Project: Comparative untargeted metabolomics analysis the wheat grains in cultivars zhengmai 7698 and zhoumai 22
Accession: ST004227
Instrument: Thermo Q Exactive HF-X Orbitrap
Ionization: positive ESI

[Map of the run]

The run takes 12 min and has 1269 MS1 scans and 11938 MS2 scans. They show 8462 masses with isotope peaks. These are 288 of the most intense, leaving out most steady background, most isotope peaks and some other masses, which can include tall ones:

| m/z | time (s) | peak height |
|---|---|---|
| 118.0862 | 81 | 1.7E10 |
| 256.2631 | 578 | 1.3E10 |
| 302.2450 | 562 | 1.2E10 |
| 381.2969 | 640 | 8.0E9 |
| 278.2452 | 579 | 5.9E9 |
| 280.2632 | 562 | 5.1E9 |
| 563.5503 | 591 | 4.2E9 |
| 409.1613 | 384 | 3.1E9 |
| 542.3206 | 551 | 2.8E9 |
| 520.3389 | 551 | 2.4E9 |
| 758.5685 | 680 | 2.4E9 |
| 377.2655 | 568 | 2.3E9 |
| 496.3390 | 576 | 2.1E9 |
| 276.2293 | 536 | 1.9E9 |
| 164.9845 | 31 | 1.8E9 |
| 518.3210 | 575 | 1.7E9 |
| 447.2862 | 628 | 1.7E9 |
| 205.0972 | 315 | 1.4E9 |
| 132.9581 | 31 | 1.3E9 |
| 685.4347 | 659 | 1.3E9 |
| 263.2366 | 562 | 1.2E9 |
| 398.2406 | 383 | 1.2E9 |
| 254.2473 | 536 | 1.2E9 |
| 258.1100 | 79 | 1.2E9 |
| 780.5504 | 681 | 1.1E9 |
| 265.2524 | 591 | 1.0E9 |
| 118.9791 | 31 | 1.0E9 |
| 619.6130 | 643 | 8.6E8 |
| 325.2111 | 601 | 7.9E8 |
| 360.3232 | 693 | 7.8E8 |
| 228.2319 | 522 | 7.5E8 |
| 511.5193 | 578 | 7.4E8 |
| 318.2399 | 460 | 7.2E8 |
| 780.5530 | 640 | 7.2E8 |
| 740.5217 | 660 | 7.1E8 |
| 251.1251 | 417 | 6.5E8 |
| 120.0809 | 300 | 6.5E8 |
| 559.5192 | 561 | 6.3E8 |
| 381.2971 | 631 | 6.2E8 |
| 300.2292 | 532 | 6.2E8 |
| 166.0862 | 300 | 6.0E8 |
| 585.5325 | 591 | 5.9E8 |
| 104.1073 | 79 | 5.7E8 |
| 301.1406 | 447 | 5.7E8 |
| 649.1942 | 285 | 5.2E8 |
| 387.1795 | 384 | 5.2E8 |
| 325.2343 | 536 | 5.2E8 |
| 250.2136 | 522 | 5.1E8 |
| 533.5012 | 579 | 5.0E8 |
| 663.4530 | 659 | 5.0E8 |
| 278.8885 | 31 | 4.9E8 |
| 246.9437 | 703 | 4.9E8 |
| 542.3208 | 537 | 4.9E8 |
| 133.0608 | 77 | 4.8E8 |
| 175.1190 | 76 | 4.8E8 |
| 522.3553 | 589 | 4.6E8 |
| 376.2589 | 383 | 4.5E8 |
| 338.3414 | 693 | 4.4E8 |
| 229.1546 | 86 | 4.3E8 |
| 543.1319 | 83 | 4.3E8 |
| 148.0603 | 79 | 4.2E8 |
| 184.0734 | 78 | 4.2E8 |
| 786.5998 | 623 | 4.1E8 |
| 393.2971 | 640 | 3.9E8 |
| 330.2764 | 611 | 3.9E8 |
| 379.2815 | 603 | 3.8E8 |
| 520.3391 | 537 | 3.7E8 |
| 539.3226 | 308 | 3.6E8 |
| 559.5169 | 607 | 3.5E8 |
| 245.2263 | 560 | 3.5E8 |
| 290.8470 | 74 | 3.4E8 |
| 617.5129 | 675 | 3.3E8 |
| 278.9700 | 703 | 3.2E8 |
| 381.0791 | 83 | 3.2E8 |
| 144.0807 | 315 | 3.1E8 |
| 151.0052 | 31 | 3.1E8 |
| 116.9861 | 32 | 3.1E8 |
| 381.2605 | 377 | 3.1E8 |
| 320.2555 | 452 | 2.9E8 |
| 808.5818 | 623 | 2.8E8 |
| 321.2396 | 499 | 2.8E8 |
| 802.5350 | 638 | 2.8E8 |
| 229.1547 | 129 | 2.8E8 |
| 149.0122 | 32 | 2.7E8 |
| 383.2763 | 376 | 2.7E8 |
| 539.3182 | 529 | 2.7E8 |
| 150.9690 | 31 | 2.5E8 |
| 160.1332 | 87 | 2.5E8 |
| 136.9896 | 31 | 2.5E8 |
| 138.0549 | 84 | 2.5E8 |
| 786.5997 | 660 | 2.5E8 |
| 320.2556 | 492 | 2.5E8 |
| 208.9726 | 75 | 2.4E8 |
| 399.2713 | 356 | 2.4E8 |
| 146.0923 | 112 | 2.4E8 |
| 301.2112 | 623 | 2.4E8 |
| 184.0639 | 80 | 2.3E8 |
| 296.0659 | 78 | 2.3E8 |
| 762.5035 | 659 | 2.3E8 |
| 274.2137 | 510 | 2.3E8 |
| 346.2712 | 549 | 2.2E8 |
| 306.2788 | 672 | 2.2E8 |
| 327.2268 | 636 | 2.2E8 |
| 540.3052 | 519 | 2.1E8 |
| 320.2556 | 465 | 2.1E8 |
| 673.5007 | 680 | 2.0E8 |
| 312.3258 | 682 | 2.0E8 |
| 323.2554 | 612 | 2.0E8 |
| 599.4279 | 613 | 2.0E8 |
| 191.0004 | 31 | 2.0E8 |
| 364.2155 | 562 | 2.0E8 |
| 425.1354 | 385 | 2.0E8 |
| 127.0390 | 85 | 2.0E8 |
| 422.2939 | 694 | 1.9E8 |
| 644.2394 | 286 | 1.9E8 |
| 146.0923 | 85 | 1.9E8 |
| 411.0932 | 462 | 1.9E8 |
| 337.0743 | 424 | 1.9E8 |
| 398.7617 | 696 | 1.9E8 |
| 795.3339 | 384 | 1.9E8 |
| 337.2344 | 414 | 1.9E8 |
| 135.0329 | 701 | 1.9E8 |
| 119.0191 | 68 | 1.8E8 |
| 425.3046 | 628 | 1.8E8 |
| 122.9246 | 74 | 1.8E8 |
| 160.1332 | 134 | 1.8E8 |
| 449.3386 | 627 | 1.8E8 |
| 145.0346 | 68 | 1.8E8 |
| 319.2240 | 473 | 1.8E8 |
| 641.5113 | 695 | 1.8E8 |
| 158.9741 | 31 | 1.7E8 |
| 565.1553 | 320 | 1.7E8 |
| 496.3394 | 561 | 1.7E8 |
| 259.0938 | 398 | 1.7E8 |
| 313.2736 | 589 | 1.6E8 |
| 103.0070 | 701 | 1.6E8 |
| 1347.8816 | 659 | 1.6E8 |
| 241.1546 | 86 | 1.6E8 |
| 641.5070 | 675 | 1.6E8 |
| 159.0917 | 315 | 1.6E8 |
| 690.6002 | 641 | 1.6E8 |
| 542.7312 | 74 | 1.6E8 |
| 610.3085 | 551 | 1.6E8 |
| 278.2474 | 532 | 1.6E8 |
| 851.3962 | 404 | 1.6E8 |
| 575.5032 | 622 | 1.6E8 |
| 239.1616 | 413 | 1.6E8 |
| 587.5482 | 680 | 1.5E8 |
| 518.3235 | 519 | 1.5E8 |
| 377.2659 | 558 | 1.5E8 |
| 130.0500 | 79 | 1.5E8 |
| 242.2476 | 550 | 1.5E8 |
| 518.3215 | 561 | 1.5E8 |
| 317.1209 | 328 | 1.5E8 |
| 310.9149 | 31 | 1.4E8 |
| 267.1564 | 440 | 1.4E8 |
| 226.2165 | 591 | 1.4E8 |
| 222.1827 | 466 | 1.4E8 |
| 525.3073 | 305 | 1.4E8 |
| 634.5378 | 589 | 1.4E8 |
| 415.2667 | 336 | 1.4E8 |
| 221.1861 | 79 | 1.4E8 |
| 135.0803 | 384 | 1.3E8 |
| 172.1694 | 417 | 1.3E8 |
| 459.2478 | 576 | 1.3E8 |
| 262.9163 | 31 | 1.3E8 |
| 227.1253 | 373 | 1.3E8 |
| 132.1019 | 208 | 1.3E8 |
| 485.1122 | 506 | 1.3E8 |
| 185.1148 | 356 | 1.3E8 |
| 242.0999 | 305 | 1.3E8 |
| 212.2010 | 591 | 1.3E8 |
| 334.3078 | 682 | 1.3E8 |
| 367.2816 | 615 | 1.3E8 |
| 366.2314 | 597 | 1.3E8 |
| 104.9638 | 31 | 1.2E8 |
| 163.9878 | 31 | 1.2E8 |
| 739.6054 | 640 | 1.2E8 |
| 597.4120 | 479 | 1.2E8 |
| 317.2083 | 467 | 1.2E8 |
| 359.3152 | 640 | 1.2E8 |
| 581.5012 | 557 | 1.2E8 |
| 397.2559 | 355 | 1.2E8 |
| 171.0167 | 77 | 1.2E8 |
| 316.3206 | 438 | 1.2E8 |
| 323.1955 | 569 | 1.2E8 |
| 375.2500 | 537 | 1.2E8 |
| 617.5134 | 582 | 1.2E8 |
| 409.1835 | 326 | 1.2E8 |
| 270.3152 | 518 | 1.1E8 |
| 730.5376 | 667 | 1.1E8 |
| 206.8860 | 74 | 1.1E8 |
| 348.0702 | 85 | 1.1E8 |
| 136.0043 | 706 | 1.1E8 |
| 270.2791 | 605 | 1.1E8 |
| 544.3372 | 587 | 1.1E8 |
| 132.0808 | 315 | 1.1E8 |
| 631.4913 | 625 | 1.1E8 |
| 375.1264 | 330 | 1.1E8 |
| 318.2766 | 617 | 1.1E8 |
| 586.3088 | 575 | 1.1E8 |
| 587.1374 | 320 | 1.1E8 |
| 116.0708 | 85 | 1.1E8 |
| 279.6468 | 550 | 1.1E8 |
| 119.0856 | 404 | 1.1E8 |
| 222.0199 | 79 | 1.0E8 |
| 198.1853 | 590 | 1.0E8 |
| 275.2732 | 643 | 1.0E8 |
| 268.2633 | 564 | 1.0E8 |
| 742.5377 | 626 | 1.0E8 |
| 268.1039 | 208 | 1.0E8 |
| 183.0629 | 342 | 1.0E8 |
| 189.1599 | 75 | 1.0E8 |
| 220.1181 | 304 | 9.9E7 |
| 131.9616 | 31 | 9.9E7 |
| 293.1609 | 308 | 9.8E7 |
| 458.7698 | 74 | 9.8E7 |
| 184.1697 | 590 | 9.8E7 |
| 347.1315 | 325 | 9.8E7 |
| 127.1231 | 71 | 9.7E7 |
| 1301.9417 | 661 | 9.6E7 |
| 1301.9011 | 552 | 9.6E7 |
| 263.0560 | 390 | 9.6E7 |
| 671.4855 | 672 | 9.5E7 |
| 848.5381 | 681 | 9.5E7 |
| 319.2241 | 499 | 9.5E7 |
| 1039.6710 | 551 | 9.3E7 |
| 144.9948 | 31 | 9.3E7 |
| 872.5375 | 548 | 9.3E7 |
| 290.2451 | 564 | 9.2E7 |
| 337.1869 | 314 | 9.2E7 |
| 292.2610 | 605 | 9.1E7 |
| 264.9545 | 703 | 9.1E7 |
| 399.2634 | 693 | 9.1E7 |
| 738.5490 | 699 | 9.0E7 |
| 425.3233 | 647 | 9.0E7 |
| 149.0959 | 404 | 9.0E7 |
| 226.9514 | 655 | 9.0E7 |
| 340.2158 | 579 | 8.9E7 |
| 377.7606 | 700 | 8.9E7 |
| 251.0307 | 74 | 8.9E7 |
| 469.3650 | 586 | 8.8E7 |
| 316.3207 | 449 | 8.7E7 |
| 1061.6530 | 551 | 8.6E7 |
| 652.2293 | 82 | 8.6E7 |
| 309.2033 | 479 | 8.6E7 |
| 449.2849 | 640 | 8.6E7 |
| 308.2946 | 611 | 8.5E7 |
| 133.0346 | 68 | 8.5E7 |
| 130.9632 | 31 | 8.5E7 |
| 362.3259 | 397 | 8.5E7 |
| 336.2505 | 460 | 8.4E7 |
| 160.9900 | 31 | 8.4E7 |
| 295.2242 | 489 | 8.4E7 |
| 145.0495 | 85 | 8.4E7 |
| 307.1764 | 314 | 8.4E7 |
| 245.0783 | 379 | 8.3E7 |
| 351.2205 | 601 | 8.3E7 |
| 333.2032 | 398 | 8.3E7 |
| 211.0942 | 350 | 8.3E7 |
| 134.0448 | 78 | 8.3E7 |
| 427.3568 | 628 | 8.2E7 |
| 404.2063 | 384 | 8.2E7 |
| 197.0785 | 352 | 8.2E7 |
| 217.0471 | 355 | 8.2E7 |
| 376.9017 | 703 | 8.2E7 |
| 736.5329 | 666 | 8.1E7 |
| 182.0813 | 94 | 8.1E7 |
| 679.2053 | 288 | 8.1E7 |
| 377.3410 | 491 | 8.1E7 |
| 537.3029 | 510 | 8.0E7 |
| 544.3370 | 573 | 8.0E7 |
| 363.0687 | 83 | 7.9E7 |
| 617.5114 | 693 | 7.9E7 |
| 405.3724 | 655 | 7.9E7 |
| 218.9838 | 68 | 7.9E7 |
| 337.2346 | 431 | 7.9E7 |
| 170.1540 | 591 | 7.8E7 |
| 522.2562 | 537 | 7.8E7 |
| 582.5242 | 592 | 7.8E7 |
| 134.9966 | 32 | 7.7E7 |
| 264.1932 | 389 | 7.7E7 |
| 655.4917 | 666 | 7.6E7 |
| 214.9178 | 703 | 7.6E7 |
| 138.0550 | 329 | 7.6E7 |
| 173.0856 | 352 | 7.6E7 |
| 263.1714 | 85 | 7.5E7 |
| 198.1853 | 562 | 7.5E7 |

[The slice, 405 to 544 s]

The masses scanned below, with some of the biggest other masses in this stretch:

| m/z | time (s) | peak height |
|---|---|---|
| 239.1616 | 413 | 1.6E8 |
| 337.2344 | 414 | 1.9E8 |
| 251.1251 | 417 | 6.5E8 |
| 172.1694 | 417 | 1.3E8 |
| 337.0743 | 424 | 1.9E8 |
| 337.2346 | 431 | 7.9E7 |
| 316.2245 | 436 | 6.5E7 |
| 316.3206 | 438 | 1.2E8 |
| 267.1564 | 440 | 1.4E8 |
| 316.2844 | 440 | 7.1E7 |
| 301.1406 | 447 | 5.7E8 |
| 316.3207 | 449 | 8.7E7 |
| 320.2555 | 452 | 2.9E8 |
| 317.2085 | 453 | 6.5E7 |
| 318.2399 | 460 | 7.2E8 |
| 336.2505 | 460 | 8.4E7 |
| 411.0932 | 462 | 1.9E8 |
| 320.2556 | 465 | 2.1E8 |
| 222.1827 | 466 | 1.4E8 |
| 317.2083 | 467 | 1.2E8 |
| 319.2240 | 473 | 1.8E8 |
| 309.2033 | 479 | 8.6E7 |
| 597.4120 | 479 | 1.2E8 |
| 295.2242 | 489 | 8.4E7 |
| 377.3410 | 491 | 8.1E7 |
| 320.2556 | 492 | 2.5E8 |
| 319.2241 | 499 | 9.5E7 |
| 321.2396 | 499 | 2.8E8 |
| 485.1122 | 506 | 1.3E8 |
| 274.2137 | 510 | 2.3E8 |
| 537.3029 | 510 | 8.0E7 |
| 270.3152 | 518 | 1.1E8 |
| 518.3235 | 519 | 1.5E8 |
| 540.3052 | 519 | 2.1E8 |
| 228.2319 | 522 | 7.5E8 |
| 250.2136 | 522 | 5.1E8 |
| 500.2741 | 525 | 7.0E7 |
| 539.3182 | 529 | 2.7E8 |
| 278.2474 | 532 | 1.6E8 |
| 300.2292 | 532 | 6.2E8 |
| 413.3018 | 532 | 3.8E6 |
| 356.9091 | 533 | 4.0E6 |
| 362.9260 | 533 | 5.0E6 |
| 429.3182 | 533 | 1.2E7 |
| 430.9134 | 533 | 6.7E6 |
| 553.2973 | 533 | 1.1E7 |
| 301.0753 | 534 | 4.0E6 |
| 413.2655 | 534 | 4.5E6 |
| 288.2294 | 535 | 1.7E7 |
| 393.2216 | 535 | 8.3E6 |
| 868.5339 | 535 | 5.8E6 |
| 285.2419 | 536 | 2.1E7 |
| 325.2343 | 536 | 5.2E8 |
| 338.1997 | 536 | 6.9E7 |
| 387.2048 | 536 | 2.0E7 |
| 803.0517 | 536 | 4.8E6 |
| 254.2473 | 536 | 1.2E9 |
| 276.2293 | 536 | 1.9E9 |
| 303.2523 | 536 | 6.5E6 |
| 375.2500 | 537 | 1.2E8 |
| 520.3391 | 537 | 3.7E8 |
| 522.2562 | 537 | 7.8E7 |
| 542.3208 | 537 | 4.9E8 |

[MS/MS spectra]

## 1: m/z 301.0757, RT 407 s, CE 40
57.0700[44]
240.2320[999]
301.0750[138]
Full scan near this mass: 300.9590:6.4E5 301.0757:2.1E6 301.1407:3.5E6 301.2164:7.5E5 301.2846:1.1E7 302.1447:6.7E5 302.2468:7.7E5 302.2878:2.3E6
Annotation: Ion formula probably C18H15NaOP+. This ion alone may not settle the call. Some main peaks are unassigned, so the spectrum may be mixed. The spectrum may be mixed.

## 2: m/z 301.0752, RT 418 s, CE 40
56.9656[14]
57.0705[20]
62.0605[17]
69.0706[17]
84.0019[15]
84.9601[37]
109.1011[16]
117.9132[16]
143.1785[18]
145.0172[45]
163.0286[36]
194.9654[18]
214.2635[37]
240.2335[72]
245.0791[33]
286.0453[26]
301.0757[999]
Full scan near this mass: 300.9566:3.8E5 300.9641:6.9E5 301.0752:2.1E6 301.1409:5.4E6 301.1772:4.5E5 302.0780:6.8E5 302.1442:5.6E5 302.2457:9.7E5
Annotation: Ion formula probably C18H15NaOP+. This ion alone may not settle the call. The spectrum may be mixed.

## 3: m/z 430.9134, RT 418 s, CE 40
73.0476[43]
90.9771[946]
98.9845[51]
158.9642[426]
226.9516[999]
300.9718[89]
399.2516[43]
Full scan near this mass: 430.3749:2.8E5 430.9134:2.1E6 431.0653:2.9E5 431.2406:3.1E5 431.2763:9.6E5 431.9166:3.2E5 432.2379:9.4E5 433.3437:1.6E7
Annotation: Reads as salt cluster ion. The spectrum may be mixed.

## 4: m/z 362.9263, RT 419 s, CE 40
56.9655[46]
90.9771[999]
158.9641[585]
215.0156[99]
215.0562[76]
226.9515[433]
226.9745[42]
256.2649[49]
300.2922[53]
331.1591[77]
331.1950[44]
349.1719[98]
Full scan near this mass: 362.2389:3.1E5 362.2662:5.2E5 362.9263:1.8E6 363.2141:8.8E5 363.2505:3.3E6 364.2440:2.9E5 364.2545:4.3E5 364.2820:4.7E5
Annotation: Reads as salt cluster ion. The spectrum may be mixed.

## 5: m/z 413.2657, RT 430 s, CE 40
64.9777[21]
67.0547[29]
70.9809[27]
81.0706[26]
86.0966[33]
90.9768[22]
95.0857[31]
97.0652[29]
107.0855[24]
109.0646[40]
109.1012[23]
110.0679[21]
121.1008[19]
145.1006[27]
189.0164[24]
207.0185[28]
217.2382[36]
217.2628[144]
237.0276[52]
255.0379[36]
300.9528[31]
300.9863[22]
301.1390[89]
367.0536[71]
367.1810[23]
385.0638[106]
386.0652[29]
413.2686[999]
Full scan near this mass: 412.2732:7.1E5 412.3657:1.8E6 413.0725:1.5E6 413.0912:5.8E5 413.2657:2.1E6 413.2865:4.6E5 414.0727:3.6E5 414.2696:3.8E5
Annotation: Fragments with one fitting formula: 121.1008 C9H13+, 109.1012 C8H13+, 107.0855 C8H11+, 97.0652 C6H9O+, 95.0857 C7H11+, 86.0966 C5H12N+, 81.0706 C6H9+, 67.0547 C5H7+. No formula scored well. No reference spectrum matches. The spectrum may be mixed.

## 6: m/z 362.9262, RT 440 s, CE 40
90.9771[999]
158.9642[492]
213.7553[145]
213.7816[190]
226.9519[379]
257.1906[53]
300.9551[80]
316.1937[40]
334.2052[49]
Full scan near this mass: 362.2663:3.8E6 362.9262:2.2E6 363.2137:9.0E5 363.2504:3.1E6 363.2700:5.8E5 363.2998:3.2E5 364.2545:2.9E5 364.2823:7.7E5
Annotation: Reads as salt cluster ion. The spectrum may be mixed.

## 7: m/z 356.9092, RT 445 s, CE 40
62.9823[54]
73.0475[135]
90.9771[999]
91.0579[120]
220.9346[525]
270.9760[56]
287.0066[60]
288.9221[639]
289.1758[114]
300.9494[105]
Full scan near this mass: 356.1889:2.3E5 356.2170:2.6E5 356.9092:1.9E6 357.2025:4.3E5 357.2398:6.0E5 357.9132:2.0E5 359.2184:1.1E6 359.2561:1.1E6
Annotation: Reads as inorganic or metal-containing ion. A better scan would help confirm this.

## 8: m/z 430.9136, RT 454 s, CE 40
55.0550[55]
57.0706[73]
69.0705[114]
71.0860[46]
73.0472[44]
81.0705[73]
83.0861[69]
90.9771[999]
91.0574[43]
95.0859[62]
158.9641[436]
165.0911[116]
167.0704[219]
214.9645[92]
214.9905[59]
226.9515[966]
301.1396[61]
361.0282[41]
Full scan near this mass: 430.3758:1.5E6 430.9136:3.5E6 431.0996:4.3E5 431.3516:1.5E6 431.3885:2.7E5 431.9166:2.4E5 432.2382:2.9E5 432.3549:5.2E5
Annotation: Reads as salt cluster ion. The spectrum may be mixed.

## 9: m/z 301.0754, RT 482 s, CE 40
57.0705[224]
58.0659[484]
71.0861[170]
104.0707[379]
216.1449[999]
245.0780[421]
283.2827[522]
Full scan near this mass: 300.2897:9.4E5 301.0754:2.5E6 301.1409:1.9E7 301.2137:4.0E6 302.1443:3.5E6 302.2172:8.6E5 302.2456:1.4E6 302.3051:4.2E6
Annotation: Ion formula probably C18H15NaOP+. This ion alone may not settle the call. The spectrum may be mixed.

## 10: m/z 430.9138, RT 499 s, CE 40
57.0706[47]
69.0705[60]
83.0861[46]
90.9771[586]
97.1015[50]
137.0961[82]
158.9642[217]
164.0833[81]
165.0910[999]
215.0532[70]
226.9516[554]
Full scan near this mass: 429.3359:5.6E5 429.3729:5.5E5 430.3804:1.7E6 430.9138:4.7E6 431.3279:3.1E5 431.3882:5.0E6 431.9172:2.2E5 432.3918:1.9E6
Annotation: Reads as salt cluster ion. The spectrum may be mixed.

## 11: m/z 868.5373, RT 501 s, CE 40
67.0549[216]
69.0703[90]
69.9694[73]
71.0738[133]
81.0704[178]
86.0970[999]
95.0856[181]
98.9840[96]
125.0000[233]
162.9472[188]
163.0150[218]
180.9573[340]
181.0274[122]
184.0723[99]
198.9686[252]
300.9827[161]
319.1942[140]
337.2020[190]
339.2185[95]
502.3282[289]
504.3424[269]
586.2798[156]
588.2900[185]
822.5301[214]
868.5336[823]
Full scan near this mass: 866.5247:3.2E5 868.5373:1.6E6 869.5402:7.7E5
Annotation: Fragments with one fitting formula: 95.0856 C7H11+, 86.0970 C5H12N+, 81.0704 C6H9+, 69.0703 C5H9+, 67.0549 C5H7+. No formula scored well. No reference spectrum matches.

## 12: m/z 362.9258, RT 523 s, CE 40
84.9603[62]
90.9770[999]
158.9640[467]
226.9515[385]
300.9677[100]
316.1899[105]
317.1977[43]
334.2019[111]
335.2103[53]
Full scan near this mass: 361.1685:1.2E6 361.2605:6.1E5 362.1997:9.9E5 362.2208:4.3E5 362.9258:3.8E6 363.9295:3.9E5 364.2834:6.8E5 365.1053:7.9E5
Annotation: Reads as salt cluster ion.

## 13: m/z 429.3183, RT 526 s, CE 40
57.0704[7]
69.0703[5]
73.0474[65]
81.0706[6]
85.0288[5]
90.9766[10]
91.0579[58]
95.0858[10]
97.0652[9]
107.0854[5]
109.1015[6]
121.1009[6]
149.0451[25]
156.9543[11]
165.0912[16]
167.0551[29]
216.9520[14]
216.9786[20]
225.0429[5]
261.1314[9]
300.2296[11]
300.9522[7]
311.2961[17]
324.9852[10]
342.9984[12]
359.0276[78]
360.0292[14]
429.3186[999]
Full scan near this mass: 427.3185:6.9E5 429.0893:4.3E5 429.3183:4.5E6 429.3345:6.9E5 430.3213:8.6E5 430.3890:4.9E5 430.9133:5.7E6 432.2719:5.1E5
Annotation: Reads as siloxane background ion.

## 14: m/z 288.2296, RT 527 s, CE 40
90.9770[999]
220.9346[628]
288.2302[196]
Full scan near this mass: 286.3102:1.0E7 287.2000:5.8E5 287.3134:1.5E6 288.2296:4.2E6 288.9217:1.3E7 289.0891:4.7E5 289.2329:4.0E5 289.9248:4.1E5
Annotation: Ion formula C17H31NNaO+; adduct and structure open. This ion alone may not settle the call. Some main peaks are unassigned, so the spectrum may be mixed. The spectrum may be mixed.

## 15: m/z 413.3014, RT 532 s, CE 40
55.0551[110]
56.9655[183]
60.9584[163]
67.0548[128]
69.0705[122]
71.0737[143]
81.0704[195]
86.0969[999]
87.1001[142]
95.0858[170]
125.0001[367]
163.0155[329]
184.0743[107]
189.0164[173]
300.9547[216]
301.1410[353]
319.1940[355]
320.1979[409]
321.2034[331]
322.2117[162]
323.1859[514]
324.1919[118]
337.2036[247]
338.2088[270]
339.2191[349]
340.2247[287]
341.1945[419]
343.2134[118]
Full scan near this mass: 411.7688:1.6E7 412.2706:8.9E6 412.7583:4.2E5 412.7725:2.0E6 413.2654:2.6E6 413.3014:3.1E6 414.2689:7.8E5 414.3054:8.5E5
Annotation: Ion formula probably C22H41N2O5+. This ion alone may not settle the call. The spectrum may be mixed.

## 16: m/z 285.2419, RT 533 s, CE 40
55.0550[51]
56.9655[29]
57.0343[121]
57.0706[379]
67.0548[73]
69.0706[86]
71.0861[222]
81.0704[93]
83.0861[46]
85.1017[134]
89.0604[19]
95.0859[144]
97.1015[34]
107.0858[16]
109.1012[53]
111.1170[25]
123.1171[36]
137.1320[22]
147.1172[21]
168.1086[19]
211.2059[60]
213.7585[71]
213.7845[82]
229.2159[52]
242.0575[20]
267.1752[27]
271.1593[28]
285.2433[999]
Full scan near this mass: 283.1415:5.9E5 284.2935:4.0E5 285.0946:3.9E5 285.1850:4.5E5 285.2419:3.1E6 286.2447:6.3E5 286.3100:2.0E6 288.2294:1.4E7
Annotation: Ion formula probably C17H33O3+.
Peak formulas, by exact mass: 55.0550 C4H7+; 57.0343 C3H5O+; 57.0706 C4H9+; 67.0548 C5H7+; 69.0706 C5H9+; 71.0861 C5H11+; 81.0704 C6H9+; 83.0861 C6H11+; 85.1017 C6H13+; 95.0859 C7H11+; 97.1015 C7H13+; 107.0858 C8H11+; 109.1012 C8H13+; 111.1170 C8H15+; 123.1171 C9H15+; 137.1320 C10H17+; 147.1172 C11H15+; 211.2059 C14H27O+ loss of C3H6O2; 229.2159 C14H29O2+ loss of C3H4O; 285.2433 precursor

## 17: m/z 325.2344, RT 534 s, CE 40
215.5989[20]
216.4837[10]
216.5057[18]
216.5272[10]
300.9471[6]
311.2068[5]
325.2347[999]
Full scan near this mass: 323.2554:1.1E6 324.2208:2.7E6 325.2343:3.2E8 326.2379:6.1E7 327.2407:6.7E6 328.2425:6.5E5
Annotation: Ion formula C17H34NaO4+; adduct and structure open. This ion alone may not settle the call.

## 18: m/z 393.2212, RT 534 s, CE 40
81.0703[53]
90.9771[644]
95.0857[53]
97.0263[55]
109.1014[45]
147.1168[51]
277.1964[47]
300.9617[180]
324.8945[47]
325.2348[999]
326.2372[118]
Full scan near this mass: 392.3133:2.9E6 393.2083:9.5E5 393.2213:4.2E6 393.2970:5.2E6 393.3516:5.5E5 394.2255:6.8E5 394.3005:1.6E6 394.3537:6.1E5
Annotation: Fragments with one fitting formula: 147.1168 C11H15+, 95.0857 C7H11+, 81.0703 C6H9+. No formula scored well. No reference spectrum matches. The spectrum may be mixed.

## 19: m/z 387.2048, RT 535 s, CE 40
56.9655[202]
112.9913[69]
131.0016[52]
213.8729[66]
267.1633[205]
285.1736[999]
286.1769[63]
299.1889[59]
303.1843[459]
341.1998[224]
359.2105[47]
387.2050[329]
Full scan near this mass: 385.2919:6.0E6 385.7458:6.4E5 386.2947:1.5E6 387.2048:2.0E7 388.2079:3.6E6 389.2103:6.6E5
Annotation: Neutral losses: CH2O2 to 341.1998. Tentative formulas, best first: C17H31N4O4S+ 0.08. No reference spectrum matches.

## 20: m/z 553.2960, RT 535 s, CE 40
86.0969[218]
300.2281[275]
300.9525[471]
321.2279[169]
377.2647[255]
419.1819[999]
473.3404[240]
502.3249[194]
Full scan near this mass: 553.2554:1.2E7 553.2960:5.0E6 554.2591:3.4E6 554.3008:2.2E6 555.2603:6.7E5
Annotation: Fragments with one fitting formula: 86.0969 C5H12N+. No formula scored well. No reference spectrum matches. The spectrum may be mixed.

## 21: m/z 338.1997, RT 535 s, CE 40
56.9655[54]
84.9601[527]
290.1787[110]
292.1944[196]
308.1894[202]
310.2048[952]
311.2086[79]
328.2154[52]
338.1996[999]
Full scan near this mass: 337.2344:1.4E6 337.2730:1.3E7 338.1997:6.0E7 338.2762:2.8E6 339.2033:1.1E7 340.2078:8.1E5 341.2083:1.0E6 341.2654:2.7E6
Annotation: Neutral losses: CO to 310.2048, CH2O to 308.1894, CH2O2 to 292.1944. No formula scored well. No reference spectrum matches.

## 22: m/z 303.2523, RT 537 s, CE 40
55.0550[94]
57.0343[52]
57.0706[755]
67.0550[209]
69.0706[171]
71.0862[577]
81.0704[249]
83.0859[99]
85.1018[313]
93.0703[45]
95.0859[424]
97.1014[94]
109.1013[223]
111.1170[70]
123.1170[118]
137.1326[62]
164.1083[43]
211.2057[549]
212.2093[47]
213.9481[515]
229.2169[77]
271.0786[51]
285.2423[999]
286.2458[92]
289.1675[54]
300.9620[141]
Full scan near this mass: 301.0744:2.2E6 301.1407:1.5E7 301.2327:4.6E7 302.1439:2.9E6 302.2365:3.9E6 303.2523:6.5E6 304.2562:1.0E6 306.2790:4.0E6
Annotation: Lipid MG 14:0 (C17H34O4, [M+H]+), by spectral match. (monoacylglycerol).
Peak formulas, by exact mass: 55.0550 C4H7+; 57.0343 C3H5O+; 57.0706 C4H9+; 67.0550 C5H7+; 69.0706 C5H9+; 71.0862 C5H11+; 81.0704 C6H9+; 83.0859 C6H11+; 85.1018 C6H13+; 95.0859 C7H11+; 97.1014 C7H13+; 109.1013 C8H13+; 111.1170 C8H15+; 123.1170 C9H15+; 137.1326 C10H17+; 211.2057 C14H27O+ loss of C3H8O3; 229.2169 C14H29O2+ loss of C3H6O2; 285.2423 C17H33O3+ loss of H2O

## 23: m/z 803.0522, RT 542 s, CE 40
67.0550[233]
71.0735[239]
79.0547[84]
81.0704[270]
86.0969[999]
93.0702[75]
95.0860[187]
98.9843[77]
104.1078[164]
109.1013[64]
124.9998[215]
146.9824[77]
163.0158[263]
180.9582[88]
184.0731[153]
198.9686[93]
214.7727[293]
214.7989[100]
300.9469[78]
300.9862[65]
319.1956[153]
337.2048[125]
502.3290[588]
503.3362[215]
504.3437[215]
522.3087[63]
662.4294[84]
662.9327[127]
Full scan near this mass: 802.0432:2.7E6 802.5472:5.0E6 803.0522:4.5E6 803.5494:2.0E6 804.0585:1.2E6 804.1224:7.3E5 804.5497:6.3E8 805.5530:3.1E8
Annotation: Fragments with one fitting formula: 109.1013 C8H13+, 104.1078 C5H14NO+, 95.0860 C7H11+, 93.0702 C7H9+, 86.0969 C5H12N+, 81.0704 C6H9+, 79.0547 C6H7+, 67.0550 C5H7+. No formula scored well. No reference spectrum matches. The spectrum may be mixed.

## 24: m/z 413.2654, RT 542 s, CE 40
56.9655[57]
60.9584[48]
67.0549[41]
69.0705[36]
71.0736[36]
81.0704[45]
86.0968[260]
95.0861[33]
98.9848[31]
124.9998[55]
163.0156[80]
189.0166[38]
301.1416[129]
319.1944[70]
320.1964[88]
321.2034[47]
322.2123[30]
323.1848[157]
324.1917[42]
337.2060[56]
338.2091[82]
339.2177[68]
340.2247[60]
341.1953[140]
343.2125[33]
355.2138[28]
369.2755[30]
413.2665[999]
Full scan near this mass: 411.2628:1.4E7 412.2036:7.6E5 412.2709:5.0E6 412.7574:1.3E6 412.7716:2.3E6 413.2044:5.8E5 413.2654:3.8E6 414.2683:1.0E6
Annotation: Fragments with one fitting formula: 95.0861 C7H11+, 86.0968 C5H12N+, 81.0704 C6H9+, 69.0705 C5H9+, 67.0549 C5H7+. Tentative formulas, best first: C21H37N2O6+ 0.09. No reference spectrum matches. The spectrum may be mixed.

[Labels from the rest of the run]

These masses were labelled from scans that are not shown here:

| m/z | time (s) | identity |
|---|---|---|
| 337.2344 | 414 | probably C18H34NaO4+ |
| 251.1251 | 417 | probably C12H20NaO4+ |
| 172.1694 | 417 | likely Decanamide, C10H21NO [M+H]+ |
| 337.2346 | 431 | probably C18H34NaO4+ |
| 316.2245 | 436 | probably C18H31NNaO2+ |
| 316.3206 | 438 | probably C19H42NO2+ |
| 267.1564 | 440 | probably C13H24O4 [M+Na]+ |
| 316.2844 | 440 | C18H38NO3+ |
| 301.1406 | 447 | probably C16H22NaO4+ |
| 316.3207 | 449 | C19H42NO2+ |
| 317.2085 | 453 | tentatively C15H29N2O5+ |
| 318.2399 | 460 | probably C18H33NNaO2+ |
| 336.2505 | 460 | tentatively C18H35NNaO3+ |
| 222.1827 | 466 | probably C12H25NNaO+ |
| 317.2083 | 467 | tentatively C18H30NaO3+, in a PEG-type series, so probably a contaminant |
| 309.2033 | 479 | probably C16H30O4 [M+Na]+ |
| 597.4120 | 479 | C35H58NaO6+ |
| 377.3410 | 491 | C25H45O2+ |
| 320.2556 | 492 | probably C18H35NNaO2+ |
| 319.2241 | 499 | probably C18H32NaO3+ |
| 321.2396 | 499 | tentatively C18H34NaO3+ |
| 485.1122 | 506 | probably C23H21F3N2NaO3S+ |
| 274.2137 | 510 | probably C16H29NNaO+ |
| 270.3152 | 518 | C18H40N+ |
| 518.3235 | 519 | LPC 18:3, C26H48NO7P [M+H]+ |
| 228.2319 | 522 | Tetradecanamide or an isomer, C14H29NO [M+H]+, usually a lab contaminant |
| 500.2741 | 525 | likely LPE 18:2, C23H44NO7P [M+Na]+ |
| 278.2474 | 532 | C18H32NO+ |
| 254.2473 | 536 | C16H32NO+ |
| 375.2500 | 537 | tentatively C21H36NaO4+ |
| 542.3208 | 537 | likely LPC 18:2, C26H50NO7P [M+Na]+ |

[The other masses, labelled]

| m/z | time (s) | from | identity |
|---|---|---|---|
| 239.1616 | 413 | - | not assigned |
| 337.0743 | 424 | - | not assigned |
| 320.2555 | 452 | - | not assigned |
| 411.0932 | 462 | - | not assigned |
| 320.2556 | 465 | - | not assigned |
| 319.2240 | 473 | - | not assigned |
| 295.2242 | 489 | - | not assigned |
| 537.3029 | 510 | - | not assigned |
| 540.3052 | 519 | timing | probably [M+Na]+ of the molecule that gives 518.3235 (LPC 18:3) |
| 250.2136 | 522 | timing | probably [M+Na]+ of the molecule that gives 228.2319 (Tetradecanamide or an isomer), usually a lab contaminant |
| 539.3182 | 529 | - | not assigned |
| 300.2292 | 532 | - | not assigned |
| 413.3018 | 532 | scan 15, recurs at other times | tentatively C22H41N2O5+ (the spectrum may be mixed) (perhaps background, or a peak's tail) |
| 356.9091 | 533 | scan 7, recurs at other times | probably an inorganic or metal-containing ion (perhaps background, or a peak's tail) |
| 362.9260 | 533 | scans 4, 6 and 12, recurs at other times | probably a salt cluster ion (perhaps background, or a peak's tail) |
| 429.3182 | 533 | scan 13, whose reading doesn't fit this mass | not assigned |
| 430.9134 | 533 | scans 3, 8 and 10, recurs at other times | probably a salt cluster ion (perhaps background, or a peak's tail) |
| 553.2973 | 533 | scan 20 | not assigned |
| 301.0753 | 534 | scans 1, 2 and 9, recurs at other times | tentatively C18H15NaOP+ (the spectrum may be mixed) (perhaps background, or a peak's tail) |
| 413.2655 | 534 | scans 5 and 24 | not assigned |
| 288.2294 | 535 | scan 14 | probably C17H31NNaO+ (the spectrum may be mixed) |
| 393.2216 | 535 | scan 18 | not assigned |
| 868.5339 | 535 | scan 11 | not assigned |
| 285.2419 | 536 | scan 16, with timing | probably [M+H-H2O]+ of the molecule that gives 303.2523 (putatively MG 14:0) |
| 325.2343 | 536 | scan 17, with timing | probably [M+Na]+ of the molecule that gives 303.2523 (putatively MG 14:0) |
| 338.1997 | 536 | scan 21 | not assigned |
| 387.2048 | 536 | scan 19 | not assigned |
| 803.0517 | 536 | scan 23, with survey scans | probably an isotope peak of 802.0435 |
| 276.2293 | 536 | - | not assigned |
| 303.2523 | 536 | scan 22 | putatively MG 14:0, C17H34O4 [M+H]+ |
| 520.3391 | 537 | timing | probably [M+H]+ of the molecule that gives 542.3208 (likely LPC 18:2) |
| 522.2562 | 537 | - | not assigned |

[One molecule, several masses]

- At 519 s, 2 masses probably come from one molecule, LPC 18:3 (C26H48NO7P): 518.3235 [M+H]+ and 540.3052 [M+Na]+.
- At 522 s, 2 masses probably come from one molecule, Tetradecanamide or an isomer (C14H29NO), usually a lab contaminant: 228.2319 [M+H]+ and 250.2136 [M+Na]+.
- At 536 s, 3 masses probably come from one molecule, putatively MG 14:0 (C17H34O4): 303.2523 [M+H]+, 325.2343 [M+Na]+ and 285.2419 [M+H-H2O]+.
- At 537 s, 2 masses probably come from one molecule, likely LPC 18:2 (C26H50NO7P): 542.3208 [M+Na]+ and 520.3391 [M+H]+.